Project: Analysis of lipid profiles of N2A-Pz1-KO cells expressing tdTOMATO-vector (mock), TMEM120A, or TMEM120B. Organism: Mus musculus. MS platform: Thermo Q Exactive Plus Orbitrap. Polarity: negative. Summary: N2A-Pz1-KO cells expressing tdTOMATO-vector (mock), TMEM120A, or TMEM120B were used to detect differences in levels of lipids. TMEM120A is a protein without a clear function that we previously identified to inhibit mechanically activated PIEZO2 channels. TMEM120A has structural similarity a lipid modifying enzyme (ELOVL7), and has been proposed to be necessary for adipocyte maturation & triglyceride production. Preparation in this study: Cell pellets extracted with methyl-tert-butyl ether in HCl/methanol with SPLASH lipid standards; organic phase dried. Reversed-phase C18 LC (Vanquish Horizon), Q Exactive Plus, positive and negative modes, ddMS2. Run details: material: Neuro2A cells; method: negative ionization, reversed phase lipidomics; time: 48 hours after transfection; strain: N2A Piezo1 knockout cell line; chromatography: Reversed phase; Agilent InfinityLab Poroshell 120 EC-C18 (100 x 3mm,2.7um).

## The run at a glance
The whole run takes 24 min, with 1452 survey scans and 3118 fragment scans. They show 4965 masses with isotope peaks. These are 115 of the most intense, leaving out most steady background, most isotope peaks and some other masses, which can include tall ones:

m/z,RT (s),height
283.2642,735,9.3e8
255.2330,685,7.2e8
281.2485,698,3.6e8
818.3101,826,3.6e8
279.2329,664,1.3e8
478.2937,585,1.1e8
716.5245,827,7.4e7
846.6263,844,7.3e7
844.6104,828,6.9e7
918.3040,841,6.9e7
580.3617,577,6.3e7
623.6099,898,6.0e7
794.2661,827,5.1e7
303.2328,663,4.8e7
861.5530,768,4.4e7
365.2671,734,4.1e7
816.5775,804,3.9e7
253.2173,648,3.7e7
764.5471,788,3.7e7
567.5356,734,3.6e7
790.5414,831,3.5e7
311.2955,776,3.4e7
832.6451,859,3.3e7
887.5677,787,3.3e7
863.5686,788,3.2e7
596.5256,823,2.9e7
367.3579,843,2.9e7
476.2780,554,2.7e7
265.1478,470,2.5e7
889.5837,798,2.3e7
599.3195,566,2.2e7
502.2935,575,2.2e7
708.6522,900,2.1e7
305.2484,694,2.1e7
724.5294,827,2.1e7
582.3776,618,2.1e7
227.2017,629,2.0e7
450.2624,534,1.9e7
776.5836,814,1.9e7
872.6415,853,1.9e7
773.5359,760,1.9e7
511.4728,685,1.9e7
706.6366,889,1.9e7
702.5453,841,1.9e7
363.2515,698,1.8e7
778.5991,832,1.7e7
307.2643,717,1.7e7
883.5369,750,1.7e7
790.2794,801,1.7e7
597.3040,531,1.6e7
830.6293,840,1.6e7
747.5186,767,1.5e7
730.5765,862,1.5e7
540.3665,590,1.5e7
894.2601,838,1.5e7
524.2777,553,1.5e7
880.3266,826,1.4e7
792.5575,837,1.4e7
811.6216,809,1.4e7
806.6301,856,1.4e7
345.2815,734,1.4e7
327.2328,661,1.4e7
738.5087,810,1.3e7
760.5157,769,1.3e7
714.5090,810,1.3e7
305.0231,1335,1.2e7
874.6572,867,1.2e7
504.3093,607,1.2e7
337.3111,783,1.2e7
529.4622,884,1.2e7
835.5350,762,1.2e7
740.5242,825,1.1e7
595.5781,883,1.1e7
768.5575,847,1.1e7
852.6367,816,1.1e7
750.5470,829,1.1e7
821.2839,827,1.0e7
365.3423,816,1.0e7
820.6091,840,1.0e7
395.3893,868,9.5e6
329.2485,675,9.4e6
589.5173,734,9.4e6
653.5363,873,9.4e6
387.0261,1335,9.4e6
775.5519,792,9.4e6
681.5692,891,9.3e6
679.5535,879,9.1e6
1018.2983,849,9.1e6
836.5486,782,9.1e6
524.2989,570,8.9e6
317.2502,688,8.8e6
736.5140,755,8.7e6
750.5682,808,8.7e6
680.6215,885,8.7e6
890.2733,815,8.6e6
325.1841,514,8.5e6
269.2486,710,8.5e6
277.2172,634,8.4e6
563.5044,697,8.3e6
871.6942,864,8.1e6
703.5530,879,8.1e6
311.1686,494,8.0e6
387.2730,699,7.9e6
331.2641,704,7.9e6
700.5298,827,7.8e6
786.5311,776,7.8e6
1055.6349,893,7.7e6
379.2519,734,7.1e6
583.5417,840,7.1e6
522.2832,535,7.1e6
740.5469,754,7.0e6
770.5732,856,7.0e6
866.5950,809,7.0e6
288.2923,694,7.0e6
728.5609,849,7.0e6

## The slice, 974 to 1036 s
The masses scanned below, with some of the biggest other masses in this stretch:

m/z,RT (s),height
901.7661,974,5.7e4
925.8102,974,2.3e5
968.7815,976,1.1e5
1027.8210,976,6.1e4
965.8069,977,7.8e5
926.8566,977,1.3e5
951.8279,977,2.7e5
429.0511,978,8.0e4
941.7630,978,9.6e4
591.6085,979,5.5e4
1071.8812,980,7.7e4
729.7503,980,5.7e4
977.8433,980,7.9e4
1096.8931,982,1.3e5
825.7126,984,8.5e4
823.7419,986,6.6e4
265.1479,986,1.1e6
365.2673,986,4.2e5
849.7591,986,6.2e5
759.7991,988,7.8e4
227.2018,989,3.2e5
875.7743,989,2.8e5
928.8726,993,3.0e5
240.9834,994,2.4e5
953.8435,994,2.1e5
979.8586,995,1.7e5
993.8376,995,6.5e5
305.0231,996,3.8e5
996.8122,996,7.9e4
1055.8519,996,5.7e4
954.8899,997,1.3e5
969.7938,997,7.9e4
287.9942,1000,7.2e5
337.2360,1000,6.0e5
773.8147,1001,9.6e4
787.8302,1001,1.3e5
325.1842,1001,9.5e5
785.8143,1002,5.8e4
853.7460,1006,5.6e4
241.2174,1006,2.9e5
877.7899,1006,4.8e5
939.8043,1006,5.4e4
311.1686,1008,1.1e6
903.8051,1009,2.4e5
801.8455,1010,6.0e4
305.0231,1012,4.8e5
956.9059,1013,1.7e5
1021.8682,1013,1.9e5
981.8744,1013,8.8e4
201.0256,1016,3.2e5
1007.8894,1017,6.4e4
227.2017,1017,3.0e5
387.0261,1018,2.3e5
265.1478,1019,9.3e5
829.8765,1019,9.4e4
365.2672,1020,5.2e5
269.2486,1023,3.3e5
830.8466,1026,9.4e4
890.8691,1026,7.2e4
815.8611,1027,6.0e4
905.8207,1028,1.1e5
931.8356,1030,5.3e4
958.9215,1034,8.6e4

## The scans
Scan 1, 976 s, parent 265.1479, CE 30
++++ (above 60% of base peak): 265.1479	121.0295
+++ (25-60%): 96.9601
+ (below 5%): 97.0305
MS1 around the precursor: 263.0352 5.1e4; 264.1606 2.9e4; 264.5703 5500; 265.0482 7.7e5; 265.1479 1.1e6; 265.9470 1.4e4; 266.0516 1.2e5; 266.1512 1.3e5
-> Composition C12H25O4S-; not identified further.

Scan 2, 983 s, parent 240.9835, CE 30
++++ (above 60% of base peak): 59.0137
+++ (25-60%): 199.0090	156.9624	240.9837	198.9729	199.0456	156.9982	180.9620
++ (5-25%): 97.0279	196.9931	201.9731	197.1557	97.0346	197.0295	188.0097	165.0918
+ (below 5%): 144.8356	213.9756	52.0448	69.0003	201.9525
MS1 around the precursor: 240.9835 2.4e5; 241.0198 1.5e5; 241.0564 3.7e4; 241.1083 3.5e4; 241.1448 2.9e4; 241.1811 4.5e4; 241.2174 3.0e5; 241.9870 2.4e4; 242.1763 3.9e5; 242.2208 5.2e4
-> Mass differences fit C2H2O to 198.9729. No confident formula. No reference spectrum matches. The spectrum may be mixed.

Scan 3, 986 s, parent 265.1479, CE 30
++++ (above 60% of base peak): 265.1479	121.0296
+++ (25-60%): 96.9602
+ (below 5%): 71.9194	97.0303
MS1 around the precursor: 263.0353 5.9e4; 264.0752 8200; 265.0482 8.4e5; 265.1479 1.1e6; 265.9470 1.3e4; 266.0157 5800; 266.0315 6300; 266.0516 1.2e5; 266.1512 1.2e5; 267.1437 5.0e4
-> Composition C12H25O4S-; not identified further.

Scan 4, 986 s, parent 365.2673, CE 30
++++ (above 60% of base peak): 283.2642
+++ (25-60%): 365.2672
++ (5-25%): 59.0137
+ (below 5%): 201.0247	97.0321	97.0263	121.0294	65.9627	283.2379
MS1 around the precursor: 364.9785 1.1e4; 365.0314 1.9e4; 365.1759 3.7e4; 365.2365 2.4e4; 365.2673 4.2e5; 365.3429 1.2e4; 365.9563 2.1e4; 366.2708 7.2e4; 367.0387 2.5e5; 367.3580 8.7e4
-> Fragments with one fitting formula: 59.0137 C2H3O2-. No confident formula. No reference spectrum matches.

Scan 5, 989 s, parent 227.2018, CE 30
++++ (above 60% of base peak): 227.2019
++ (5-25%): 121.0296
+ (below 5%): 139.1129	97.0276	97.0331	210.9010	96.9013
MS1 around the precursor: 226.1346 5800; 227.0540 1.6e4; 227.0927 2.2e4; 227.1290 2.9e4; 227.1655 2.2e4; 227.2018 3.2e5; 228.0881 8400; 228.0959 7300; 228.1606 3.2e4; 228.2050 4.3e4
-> Composition C14H27O2-; not identified further.

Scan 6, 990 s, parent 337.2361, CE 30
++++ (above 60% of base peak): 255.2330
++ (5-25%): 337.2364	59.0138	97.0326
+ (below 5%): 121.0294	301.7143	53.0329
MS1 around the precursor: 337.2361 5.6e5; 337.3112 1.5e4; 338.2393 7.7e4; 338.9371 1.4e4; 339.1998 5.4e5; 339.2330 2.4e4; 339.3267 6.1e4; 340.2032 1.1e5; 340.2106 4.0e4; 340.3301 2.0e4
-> Ion formula probably C18H34NaO4-. Another ion of the same compound would help confirm this.
Peak assignments: 59.0138 C2H3O2-; 255.2330 C16H31O2- (C2H3NaO2 lost); 337.2364 C18H34NaO4- precursor

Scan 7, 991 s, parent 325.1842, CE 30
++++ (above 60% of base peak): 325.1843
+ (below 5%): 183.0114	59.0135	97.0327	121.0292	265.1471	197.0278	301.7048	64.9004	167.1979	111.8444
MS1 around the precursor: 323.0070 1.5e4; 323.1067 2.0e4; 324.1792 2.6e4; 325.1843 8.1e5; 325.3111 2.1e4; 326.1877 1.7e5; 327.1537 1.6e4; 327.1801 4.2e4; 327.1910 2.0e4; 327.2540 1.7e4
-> Likely formula C18H30O3S ([M-H]-, ion C18H29O3S-). Likely class: Benzene and substituted derivatives. A better scan would help confirm this.
Peak assignments: 59.0135 C2H3O2-; 121.0292 C7H5O2-; 183.0114 C8H7O3S- (C10H22 lost); 197.0278 C9H9O3S- (C9H20 lost); 325.1843 C18H29O3S- precursor

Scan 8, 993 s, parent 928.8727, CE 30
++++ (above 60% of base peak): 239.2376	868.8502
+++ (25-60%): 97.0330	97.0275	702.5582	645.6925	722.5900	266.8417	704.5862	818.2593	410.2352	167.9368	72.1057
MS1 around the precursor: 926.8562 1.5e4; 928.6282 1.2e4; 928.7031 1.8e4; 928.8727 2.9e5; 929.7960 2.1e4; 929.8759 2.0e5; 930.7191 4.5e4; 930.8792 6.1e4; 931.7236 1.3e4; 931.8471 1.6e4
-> Ion formula probably C60H114NO5-. Some main peaks are unassigned, so the spectrum may be mixed.

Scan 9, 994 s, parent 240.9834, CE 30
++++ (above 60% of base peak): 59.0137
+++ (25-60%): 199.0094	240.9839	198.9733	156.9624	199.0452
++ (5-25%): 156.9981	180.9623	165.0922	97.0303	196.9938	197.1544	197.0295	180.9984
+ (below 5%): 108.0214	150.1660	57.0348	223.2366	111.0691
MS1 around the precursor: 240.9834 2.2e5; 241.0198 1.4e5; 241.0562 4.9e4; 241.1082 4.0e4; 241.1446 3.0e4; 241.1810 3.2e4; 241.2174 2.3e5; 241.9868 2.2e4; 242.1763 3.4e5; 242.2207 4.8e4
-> Mass differences fit C2H2O to 198.9733. No confident formula. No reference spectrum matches. The spectrum may be mixed.

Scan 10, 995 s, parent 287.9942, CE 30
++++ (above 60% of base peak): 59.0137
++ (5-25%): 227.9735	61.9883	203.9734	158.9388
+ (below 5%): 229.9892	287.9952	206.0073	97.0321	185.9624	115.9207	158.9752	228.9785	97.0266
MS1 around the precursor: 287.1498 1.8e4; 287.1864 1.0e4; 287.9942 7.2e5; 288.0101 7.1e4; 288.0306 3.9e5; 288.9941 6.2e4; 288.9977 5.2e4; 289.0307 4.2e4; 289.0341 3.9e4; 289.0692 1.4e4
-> Fragments with one fitting formula: 59.0137 C2H3O2-. Tentative formulas, best first: C6H11NO8PS-, score 0.20. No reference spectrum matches.

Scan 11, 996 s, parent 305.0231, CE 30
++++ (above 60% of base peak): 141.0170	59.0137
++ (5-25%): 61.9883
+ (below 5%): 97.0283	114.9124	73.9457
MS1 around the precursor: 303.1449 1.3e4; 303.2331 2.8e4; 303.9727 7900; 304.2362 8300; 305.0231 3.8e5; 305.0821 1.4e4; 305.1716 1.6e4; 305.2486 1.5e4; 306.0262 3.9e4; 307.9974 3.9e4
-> Probably not a sample metabolite as such: salt cluster ion, C8H12O8Na3-.

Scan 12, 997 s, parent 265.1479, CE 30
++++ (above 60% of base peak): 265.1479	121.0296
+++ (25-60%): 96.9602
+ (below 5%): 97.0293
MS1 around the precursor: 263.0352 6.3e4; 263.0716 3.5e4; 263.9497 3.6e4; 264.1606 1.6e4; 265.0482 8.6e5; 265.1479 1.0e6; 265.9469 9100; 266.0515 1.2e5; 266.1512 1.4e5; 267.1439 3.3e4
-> Composition C12H25O4S-; not identified further.

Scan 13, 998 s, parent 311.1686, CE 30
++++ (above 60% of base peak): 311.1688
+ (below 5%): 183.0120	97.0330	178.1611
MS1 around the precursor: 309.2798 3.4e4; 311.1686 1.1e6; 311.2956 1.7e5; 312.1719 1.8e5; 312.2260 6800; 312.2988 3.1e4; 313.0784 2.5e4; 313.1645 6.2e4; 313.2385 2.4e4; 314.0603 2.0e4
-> Tentatively C11-LAS, CCCCCCC(CCCC)c1ccc(S(=O)(=O)O)cc1 or a related isomer (C17H28O3S, [M-H]-).
Structure candidates for C17H28O3S [M-H]-, most likely first: C11-LAS, CCCCCCC(CCCC)c1ccc(S(=O)(=O)O)cc1 (23%); 4-undecan-3-ylbenzenesulfonic acid, CCCCCCCCC(CC)c1ccc(S(=O)(=O)O)cc1 (8%); not listed (69%)
Peak assignments: 183.0120 C8H7O3S- (C9H20 lost); 311.1688 C17H27O3S- precursor

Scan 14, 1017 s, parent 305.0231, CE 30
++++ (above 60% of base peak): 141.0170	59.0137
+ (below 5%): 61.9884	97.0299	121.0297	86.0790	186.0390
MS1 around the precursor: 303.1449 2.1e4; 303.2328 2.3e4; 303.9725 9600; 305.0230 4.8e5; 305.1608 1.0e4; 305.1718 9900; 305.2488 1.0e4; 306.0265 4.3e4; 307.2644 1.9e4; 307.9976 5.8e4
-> Probably not a sample metabolite as such: salt cluster ion, C8H12O8Na3-.

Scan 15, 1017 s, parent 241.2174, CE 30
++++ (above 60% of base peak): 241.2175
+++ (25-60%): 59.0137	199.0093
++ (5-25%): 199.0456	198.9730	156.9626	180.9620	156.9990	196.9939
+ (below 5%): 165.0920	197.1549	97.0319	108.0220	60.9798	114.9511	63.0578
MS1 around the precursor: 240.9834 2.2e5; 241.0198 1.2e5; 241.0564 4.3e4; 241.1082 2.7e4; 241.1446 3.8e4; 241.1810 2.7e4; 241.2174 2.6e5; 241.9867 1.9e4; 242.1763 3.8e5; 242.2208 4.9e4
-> Likely formula C15H30O2 ([M-H]-, ion C15H29O2-). The spectrum may be mixed.

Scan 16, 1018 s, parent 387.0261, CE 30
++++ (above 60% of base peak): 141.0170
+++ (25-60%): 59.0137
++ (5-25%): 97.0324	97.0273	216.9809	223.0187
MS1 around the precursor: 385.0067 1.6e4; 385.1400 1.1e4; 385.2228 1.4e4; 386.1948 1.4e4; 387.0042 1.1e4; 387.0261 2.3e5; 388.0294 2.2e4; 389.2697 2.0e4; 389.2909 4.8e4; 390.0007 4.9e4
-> Probably not a sample metabolite as such: salt cluster ion, C10H15O10Na4-.

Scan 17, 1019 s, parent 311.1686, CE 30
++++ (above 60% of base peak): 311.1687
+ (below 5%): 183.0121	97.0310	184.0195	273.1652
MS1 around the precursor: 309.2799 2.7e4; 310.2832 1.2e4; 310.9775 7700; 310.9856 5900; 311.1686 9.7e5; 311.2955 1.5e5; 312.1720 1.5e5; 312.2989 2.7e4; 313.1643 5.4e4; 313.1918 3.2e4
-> Tentatively 4-undecan-3-ylbenzenesulfonic acid, CCCCCCCCC(CC)c1ccc(S(=O)(=O)O)cc1 or a related isomer (C17H28O3S, [M-H]-). Likely class: Benzene and substituted derivatives.
Structure candidates for C17H28O3S [M-H]-, most likely first: 4-undecan-3-ylbenzenesulfonic acid, CCCCCCCCC(CC)c1ccc(S(=O)(=O)O)cc1 (7%); 4-undecan-2-ylbenzenesulfonic acid, CCCCCCCCCC(C)c1ccc(S(=O)(=O)O)cc1 (6%); C11-LAS, CCCCCCC(CCCC)c1ccc(S(=O)(=O)O)cc1 (3%); not listed (84%)
Peak assignments: 183.0121 C8H7O3S- (C9H20 lost); 184.0195 C8H8O3S-•; 311.1687 C17H27O3S- precursor

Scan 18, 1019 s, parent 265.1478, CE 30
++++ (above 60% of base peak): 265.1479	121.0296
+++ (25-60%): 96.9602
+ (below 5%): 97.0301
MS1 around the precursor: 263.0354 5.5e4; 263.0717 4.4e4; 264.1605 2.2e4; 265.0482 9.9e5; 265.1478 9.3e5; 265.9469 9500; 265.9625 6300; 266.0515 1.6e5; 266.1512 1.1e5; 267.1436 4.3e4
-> Composition C12H25O4S-; not identified further. The spectrum may be mixed.

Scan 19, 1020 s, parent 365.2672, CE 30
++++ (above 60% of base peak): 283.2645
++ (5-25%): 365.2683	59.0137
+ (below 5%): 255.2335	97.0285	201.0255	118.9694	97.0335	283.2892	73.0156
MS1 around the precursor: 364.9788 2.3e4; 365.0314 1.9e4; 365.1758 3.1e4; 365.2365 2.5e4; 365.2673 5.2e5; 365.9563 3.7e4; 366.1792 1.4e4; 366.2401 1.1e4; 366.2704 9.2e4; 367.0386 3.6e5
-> Fragments with one fitting formula: 59.0137 C2H3O2-. Tentative formulas, best first: C20H36F3O2-, score 0.09. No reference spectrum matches.

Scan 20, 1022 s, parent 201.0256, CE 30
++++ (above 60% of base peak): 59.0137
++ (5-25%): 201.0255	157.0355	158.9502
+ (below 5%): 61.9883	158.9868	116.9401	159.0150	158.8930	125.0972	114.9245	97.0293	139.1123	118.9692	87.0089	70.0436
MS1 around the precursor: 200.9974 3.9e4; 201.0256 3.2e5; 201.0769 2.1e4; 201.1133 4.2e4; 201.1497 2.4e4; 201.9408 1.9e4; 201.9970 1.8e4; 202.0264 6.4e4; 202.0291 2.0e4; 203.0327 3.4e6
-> No confident formula. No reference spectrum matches.

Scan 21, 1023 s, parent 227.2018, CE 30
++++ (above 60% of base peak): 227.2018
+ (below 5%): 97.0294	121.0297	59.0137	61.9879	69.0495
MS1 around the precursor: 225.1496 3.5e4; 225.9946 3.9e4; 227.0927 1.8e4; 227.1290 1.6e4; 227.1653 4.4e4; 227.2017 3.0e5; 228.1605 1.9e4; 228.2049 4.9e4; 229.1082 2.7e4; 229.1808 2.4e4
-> Composition C14H27O2-; not identified further.

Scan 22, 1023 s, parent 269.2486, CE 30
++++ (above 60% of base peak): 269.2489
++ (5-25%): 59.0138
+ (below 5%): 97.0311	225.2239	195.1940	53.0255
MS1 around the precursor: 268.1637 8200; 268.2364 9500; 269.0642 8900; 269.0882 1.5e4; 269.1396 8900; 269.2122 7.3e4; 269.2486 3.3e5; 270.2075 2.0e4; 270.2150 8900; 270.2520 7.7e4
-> Ion formula probably C17H33O2-.
Structure candidates for C17H34O2 [M-H]-, most likely first: Pentadecyl acetate, CCCCCCCCCCCCCCCOC(C)=O (7%); 4-Acetoxypentadecane, CCCCCCCCCCCC(CCC)OC(C)=O (5%); 8-methyltetradecyl acetate, CCCCCCC(C)CCCCCCCOC(C)=O (3%); not listed (85%)
Peak assignments: 59.0138 C2H3O2-; 225.2239 C15H29O- (C2H4O lost); 269.2489 C17H33O2- precursor

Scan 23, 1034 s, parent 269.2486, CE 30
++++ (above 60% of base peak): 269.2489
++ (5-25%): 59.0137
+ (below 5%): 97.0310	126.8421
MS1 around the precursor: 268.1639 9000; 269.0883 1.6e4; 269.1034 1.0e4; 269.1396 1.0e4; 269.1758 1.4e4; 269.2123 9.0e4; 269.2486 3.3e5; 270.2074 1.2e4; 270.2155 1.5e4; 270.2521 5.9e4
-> Ion formula probably C17H33O2-.
Structure candidates for C17H34O2 [M-H]-, most likely first: Pentadecyl acetate, CCCCCCCCCCCCCCCOC(C)=O (11%); pentadecan-7-yl acetate, CCCCCCCCC(CCCCCC)OC(C)=O (5%); not listed (84%)
Peak assignments: 59.0137 C2H3O2-; 269.2489 C17H33O2- precursor

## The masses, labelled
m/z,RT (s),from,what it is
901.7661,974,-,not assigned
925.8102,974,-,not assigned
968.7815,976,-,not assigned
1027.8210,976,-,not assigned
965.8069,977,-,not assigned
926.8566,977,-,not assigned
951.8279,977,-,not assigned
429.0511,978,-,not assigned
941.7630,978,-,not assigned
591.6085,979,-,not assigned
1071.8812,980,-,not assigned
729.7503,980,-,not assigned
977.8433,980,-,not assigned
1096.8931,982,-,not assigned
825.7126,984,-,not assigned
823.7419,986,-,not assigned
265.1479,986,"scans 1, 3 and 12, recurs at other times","probably C12H25O4S- (perhaps background, or a peak's tail)"
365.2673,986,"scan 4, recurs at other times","not assigned (perhaps background, or a peak's tail)"
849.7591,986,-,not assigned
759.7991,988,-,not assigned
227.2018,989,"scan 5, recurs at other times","probably C14H27O2- (perhaps background, or a peak's tail)"
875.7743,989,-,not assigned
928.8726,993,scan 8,tentatively C60H114NO5- (the spectrum may be mixed)
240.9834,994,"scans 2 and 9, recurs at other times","not assigned (perhaps background, or a peak's tail)"
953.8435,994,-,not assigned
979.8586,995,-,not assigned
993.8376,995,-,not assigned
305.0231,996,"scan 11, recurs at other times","probably a salt cluster ion (perhaps background, or a peak's tail)"
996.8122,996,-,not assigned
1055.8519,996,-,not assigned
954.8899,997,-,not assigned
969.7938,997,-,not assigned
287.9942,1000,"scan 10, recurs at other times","not assigned (perhaps background, or a peak's tail)"
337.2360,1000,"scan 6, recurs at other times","tentatively C18H34NaO4- (perhaps background, or a peak's tail)"
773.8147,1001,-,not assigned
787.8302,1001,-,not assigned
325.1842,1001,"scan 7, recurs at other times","probably C18H30O3S [M-H]- (perhaps background, or a peak's tail)"
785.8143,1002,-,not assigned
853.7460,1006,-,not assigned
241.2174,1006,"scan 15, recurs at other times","probably C15H30O2 [M-H]- (the spectrum may be mixed) (perhaps background, or a peak's tail)"
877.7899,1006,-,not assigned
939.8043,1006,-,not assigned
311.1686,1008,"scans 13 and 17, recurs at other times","tentatively C11-LAS or an isomer, C17H28O3S [M-H]-, usually a lab contaminant (perhaps background, or a peak's tail)"
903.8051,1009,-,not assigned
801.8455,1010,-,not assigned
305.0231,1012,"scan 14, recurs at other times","probably a salt cluster ion (perhaps background, or a peak's tail)"
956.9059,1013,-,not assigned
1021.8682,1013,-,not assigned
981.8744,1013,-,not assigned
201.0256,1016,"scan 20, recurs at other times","not assigned (perhaps background, or a peak's tail)"
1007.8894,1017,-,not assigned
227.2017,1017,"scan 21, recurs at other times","probably C14H27O2- (perhaps background, or a peak's tail)"
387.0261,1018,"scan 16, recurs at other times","probably a salt cluster ion (perhaps background, or a peak's tail)"
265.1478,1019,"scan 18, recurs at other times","probably C12H25O4S- (the spectrum may be mixed) (perhaps background, or a peak's tail)"
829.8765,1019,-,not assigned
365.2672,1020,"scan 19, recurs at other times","not assigned (perhaps background, or a peak's tail)"
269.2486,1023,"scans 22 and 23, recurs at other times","tentatively C17H33O2- (perhaps background, or a peak's tail)"
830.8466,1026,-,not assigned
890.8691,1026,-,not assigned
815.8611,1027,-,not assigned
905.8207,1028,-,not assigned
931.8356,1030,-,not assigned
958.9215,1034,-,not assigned